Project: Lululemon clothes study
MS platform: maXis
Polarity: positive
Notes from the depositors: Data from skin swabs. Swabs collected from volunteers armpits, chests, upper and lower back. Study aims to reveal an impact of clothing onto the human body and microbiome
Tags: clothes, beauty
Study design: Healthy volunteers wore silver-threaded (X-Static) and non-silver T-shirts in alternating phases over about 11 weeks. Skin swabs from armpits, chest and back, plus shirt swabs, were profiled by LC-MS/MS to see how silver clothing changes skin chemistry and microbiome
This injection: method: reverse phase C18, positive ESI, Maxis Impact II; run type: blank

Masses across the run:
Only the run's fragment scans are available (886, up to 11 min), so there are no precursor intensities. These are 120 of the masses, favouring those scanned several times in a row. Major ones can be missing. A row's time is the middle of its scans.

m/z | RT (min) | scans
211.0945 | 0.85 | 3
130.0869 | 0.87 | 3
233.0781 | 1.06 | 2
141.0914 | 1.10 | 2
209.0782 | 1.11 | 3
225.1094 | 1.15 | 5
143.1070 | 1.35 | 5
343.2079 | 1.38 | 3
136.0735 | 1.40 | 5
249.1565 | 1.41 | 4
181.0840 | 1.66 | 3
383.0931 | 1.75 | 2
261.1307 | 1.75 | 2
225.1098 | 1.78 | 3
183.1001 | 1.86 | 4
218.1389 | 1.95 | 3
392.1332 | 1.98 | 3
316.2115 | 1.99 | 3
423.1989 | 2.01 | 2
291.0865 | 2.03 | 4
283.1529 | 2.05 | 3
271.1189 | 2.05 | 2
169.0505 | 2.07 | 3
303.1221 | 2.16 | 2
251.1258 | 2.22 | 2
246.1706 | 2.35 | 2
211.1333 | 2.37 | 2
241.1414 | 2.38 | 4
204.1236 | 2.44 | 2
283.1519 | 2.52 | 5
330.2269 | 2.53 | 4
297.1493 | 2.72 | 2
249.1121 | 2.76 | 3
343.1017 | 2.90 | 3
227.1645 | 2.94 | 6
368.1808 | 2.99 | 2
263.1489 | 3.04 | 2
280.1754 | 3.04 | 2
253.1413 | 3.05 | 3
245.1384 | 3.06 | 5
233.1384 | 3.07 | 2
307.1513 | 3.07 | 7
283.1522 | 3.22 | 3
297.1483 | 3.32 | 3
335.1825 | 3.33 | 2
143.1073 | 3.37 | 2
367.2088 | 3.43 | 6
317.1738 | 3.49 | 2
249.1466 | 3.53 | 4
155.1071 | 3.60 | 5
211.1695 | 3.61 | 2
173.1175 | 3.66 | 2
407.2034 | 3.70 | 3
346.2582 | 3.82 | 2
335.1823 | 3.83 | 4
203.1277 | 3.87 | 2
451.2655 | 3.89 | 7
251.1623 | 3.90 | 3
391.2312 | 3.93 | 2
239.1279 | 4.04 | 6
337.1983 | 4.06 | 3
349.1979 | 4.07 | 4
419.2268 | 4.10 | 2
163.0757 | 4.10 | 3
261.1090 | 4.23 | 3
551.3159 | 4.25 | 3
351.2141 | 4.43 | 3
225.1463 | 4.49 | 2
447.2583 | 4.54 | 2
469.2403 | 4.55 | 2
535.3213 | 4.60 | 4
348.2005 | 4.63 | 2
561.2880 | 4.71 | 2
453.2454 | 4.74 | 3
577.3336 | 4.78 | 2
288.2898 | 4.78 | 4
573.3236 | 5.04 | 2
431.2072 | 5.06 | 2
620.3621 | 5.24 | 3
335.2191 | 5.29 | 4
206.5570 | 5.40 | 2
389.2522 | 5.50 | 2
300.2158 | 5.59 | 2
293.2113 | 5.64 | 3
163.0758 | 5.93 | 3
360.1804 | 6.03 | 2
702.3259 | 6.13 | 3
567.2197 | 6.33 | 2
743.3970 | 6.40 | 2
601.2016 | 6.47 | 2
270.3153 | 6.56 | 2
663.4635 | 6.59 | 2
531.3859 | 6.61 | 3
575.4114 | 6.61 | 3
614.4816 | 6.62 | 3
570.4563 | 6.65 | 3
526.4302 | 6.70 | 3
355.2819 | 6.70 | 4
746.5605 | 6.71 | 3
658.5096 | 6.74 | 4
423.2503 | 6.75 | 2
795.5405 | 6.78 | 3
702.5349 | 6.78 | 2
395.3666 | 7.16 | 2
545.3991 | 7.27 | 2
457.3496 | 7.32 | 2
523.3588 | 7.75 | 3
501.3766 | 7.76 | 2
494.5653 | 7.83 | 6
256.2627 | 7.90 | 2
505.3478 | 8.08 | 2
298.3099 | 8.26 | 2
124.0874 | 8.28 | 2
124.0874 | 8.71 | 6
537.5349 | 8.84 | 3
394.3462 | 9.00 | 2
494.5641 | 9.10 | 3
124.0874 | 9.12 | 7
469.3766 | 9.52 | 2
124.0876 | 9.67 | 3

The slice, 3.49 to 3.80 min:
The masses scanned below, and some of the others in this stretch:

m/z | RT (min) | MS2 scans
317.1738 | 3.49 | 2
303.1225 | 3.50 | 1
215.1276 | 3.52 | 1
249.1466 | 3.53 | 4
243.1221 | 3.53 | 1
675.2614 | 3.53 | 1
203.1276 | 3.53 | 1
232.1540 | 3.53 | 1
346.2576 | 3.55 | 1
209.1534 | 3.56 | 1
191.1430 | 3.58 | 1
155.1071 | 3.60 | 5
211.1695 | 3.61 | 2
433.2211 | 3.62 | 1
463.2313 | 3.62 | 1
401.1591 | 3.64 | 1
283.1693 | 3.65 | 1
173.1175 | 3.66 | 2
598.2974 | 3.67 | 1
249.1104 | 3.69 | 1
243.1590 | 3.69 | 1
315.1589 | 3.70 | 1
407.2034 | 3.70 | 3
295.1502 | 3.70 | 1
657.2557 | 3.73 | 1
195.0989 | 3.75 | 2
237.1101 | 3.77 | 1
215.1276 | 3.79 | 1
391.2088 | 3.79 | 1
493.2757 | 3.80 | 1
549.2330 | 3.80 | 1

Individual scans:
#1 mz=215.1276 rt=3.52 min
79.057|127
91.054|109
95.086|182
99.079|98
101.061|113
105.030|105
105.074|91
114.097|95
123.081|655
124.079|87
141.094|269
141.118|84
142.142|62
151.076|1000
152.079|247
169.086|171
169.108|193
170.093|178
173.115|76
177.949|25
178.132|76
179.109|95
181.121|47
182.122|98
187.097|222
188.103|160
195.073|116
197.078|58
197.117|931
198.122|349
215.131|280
Ion formula probably C11H19O4+.
Annotated peaks: 91.054 = C7H7+; 95.086 = C7H11+; 99.079 = C6H11O+; 101.061 = C5H9O2+; 123.081 = C8H11O+ (loss of C3H8O3); 151.076 = C9H11O2+; 169.086 = C9H13O3+ (loss of C2H6O); 179.109 = C11H15O2+ (loss of 2 H2O); 187.097 = C9H15O4+ (loss of C2H4); 197.117 = C11H17O3+ (loss of H2O)

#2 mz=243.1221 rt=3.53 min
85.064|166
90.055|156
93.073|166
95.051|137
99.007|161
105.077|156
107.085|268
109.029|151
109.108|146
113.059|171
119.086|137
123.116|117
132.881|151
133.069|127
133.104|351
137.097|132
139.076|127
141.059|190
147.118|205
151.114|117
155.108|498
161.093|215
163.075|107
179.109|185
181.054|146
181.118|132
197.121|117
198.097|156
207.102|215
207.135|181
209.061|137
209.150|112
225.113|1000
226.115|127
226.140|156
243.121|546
The ion is C12H19O5+.
Annotated peaks: 85.064 = C5H9O+; 99.007 = C4H3O3+; 107.085 = C8H11+; 109.029 = C6H5O2+; 113.059 = C6H9O2+; 119.086 = C9H11+; 123.116 = C9H15+; 137.097 = C9H13O+; 139.076 = C8H11O2+; 147.118 = C11H15+ (loss of CH4O5); 151.114 = C10H15O+ (loss of C2H4O4); 155.108 = C9H15O2+ (loss of C3H4O3); 163.075 = C10H11O2+; 179.109 = C11H15O2+ (loss of CH2O2 + H2O); 207.102 = C12H15O3+ (loss of 2 H2O); 225.113 = C12H17O4+ (loss of H2O); 243.121 = precursor

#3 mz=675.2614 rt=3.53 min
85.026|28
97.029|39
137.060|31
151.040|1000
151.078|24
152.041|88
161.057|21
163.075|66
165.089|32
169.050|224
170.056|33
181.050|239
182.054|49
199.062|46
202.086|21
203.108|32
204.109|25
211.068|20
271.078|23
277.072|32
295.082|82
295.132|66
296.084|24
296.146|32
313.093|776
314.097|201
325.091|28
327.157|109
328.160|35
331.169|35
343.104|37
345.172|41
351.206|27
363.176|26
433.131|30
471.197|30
[M+H]+ of C34H42O14; a weak lead is COc1cc(CC(CO)C(CO)Cc2ccc(OC3OC(COC(=O)c4ccc(O)c(OC)c4)C(O)C(O)C3O)c(OC)c2)ccc1O or something close to it. Likely class: Lignan glycosides.
Annotated peaks: 151.040 = C8H7O3+; 163.075 = C10H11O2+; 169.050 = C8H9O4+; 181.050 = C9H9O4+; 199.062 = C9H11O5+; 295.082 = C14H15O7+; 295.132 = C19H19O3+; 313.093 = C14H17O8+; 327.157 = C20H23O4+

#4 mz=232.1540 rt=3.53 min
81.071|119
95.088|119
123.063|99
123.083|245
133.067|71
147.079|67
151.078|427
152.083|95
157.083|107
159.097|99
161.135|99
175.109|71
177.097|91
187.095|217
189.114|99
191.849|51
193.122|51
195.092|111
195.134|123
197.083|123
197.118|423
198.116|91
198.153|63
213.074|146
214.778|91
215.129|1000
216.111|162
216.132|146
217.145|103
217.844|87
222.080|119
Ion formula probably C11H22NO4+.

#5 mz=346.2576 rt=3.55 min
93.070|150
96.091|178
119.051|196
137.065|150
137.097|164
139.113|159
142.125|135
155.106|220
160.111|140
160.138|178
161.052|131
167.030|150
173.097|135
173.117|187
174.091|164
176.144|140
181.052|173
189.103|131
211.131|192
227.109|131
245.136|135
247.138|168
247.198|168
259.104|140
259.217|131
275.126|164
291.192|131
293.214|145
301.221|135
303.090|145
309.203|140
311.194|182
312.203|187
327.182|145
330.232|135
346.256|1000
Ion formula probably C18H36NO5+. The call may need more than this one scan. Some main peaks are unassigned, so the spectrum may be mixed.

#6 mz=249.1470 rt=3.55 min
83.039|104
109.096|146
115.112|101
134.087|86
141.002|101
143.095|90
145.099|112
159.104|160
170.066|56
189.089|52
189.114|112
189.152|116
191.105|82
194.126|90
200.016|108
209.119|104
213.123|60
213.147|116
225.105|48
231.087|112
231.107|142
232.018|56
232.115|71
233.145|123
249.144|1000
Ion formula probably C13H22NaO3+. Another ion of the same compound would help confirm this.

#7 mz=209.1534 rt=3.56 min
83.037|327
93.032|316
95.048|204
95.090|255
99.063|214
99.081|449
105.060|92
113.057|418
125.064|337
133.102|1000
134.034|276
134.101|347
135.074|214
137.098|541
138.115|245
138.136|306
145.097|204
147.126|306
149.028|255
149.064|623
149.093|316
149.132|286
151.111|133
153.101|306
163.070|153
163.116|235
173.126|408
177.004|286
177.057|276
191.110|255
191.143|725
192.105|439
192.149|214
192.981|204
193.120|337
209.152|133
The ion is C13H21O2+. Some main peaks are unassigned, so the spectrum may be mixed.

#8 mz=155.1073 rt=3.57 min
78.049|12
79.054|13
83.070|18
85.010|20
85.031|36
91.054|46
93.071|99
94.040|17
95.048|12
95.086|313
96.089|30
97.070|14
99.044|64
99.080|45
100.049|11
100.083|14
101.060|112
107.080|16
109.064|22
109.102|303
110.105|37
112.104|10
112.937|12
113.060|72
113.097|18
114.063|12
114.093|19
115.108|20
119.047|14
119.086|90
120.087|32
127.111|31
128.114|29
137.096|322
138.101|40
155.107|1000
The ion is C9H15O2+.
Annotated peaks: 79.054 = C6H7+ (loss of C3H8O2); 91.054 = C7H7+; 93.071 = C7H9+ (loss of C2H6O2); 95.086 = C7H11+ (loss of C2H4O2); 99.044 = C5H7O2+ (loss of C4H8); 99.080 = C6H11O+ (loss of C3H4O); 101.060 = C5H9O2+ (loss of C4H6); 109.064 = C7H9O+ (loss of C2H6O); 109.102 = C8H13+ (loss of CH2O2); 113.060 = C6H9O2+ (loss of C3H6); 113.097 = C7H13O+ (loss of C2H2O); 119.086 = C9H11+ (loss of 2 H2O); 127.111 = C8H15O+ (loss of CO); 137.096 = C9H13O+ (loss of H2O); 155.107 = precursor

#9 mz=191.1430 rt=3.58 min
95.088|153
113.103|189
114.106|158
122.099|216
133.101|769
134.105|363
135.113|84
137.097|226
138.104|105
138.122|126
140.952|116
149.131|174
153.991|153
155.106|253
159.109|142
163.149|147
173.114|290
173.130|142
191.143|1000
C13H19O+; most likely C13H18O as [M+H]+. No structure assigned.

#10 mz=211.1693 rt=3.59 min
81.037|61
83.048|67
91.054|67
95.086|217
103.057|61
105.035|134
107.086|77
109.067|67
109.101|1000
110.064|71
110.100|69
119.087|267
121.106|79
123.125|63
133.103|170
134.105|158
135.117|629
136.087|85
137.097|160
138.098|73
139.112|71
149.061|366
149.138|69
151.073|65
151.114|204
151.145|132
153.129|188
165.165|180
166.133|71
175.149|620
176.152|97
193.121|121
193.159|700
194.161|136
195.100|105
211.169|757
C13H23O2+; most likely C13H22O2 as [M+H]+. No structure assigned.
Annotated peaks: 83.048 = C5H7O+; 91.054 = C7H7+; 95.086 = C7H11+; 107.086 = C8H11+; 109.067 = C7H9O+; 109.101 = C8H13+; 133.103 = C10H13+; 135.117 = C10H15+ (loss of C3H8O2); 137.097 = C9H13O+ (loss of C4H10O); 139.112 = C9H15O+ (loss of C4H8O); 153.129 = C10H17O+ (loss of C3H6O); 165.165 = C12H21+ (loss of CH2O2); 175.149 = C13H19+ (loss of 2 H2O); 193.159 = C13H21O+ (loss of H2O); 211.169 = precursor

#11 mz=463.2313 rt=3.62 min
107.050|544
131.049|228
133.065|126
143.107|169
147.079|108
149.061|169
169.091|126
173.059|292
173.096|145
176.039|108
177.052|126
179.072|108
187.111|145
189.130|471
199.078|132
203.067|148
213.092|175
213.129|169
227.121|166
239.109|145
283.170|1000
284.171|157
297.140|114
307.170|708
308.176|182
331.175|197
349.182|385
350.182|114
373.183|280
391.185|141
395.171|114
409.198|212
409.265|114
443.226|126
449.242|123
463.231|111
C25H35O8+; most likely C25H34O8 as [M+H]+. No structure assigned.
Annotated peaks: 107.050 = C7H7O+; 131.049 = C9H7O+; 133.065 = C9H9O+; 143.107 = C8H15O2+; 147.079 = C10H11O+; 149.061 = C9H9O2+; 173.059 = C11H9O2+; 173.096 = C12H13O+; 179.072 = C10H11O3+; 187.111 = C13H15O+; 213.092 = C14H13O2+; 213.129 = C15H17O+; 239.109 = C16H15O2+; 283.170 = C19H23O2+; 331.175 = C16H27O7+; 395.171 = C20H27O8+ (loss of C5H8); 409.198 = C25H29O5+ (loss of 3 H2O); 463.231 = precursor
Candidates for C25H34O8 [M+H]+, with the chance of each: OCC1OC(OC(CCCCc2ccc(O)cc2)CCc2ccc(O)cc2)C(O)C(O)C1O (0.10); not listed (0.90)

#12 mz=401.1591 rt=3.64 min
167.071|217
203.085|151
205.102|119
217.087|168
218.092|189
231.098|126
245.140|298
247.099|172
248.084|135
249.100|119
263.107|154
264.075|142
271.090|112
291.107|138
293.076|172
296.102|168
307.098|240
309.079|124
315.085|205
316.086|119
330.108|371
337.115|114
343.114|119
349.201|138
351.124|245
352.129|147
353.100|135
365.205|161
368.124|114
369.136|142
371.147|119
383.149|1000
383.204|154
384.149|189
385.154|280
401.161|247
Ion formula probably C22H25O7+.
Annotated peaks: 167.071 = C9H11O3+; 203.085 = C16H11+; 205.102 = C16H13+; 217.087 = C13H13O3+; 247.099 = C14H15O4+; 263.107 = C18H15O2+; 307.098 = C19H15O4+; 315.085 = C17H15O6+ (loss of C5H10O); 343.114 = C19H19O6+ (loss of C3H6O); 351.124 = C21H19O5+; 353.100 = C20H17O6+; 369.136 = C21H21O6+ (loss of CH4O); 371.147 = C21H23O6+ (loss of CH2O); 383.149 = C22H23O6+ (loss of H2O); 401.161 = precursor

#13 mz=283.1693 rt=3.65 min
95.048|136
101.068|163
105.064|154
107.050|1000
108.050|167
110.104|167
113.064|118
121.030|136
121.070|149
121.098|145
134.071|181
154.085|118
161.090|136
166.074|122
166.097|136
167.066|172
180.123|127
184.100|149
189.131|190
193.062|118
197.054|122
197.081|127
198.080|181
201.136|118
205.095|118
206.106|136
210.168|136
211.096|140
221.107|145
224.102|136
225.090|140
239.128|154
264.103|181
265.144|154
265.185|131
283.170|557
Ion formula probably C19H23O2+. This scan alone may not settle the call. Some main peaks are unassigned, so the spectrum may be mixed.

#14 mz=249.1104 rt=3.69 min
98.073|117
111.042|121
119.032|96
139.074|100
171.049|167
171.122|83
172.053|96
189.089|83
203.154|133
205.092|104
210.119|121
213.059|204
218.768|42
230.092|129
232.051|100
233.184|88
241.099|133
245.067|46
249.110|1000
The ion is C12H18NaO4+. Another ion of the same compound would help confirm this.

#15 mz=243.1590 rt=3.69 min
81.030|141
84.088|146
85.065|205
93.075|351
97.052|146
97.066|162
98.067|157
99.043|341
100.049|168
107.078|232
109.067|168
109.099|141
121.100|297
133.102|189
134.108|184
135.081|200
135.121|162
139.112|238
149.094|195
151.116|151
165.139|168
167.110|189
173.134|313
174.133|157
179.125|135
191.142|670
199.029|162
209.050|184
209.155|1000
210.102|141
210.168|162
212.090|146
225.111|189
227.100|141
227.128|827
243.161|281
Ion formula probably C13H23O4+. This scan alone may not settle the call.

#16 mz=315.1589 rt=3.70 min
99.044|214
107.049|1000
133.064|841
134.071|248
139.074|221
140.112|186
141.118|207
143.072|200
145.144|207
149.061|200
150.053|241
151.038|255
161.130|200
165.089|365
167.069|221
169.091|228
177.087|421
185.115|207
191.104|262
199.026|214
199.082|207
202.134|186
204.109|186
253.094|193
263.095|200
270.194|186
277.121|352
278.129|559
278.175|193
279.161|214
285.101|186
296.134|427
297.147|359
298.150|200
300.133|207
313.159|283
C19H23O4+; most likely C19H22O4 as [M+H]+. No structure assigned.

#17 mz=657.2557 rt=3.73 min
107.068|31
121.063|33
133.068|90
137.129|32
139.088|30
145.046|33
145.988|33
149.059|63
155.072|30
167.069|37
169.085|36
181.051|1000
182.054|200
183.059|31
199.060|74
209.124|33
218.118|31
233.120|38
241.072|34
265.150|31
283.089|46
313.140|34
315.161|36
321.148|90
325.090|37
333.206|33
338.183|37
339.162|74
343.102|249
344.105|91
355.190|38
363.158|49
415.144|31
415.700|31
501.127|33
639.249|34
Ion formula probably C34H41O13+. This scan alone may not settle the call.
Annotated peaks: 149.059 = C9H9O2+; 181.051 = C9H9O4+; 199.060 = C9H11O5+; 321.148 = C21H21O3+; 343.102 = C15H19O9+; 363.158 = C23H23O4+

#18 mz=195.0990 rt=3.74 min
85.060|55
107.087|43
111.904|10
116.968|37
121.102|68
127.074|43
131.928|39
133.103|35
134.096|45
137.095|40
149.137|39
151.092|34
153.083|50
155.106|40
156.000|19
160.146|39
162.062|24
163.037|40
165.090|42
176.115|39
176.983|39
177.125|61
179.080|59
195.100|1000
Ion formula probably C9H16NaO3+. This scan alone may not settle the call.

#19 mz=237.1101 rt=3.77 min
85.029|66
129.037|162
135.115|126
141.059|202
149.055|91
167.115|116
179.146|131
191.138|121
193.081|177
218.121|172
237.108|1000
The ion is C11H18NaO4+. Another ion of the same compound would help confirm this.

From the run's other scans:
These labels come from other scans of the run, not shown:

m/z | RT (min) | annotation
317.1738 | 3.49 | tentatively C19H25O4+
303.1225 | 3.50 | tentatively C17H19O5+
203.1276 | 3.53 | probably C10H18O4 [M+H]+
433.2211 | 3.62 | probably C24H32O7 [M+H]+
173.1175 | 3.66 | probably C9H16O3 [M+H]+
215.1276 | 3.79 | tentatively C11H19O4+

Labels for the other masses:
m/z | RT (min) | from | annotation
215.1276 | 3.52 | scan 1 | tentatively C11H19O4+
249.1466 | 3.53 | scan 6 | tentatively C13H22NaO3+
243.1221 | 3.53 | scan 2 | C12H19O5+
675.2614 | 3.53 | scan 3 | tentatively COc1cc(CC(CO)C(CO)Cc2ccc(OC3OC(COC(=O)c4ccc(O)c(OC)c4)C(O)C(O)C3O)c(OC)c2)ccc1O or an isomer, C34H42O14 [M+H]+
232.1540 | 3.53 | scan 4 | tentatively C11H22NO4+
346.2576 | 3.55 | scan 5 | tentatively C18H36NO5+ (the spectrum may be mixed)
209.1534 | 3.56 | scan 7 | probably C13H21O2+ (the spectrum may be mixed)
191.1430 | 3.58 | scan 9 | probably C13H18O [M+H]+
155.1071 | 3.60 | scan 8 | C9H15O2+
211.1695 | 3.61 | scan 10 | probably C13H22O2 [M+H]+
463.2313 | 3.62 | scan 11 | probably C25H34O8 [M+H]+
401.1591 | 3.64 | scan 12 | tentatively C22H25O7+
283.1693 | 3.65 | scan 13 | tentatively C19H23O2+ (the spectrum may be mixed)
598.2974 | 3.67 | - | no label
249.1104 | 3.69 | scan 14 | probably C12H18NaO4+
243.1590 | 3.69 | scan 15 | tentatively C13H23O4+
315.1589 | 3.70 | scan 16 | probably C19H22O4 [M+H]+
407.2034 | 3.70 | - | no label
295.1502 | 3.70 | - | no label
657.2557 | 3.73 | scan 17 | tentatively C34H41O13+
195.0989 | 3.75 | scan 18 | tentatively C9H16NaO3+
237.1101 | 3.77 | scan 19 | probably C11H18NaO4+
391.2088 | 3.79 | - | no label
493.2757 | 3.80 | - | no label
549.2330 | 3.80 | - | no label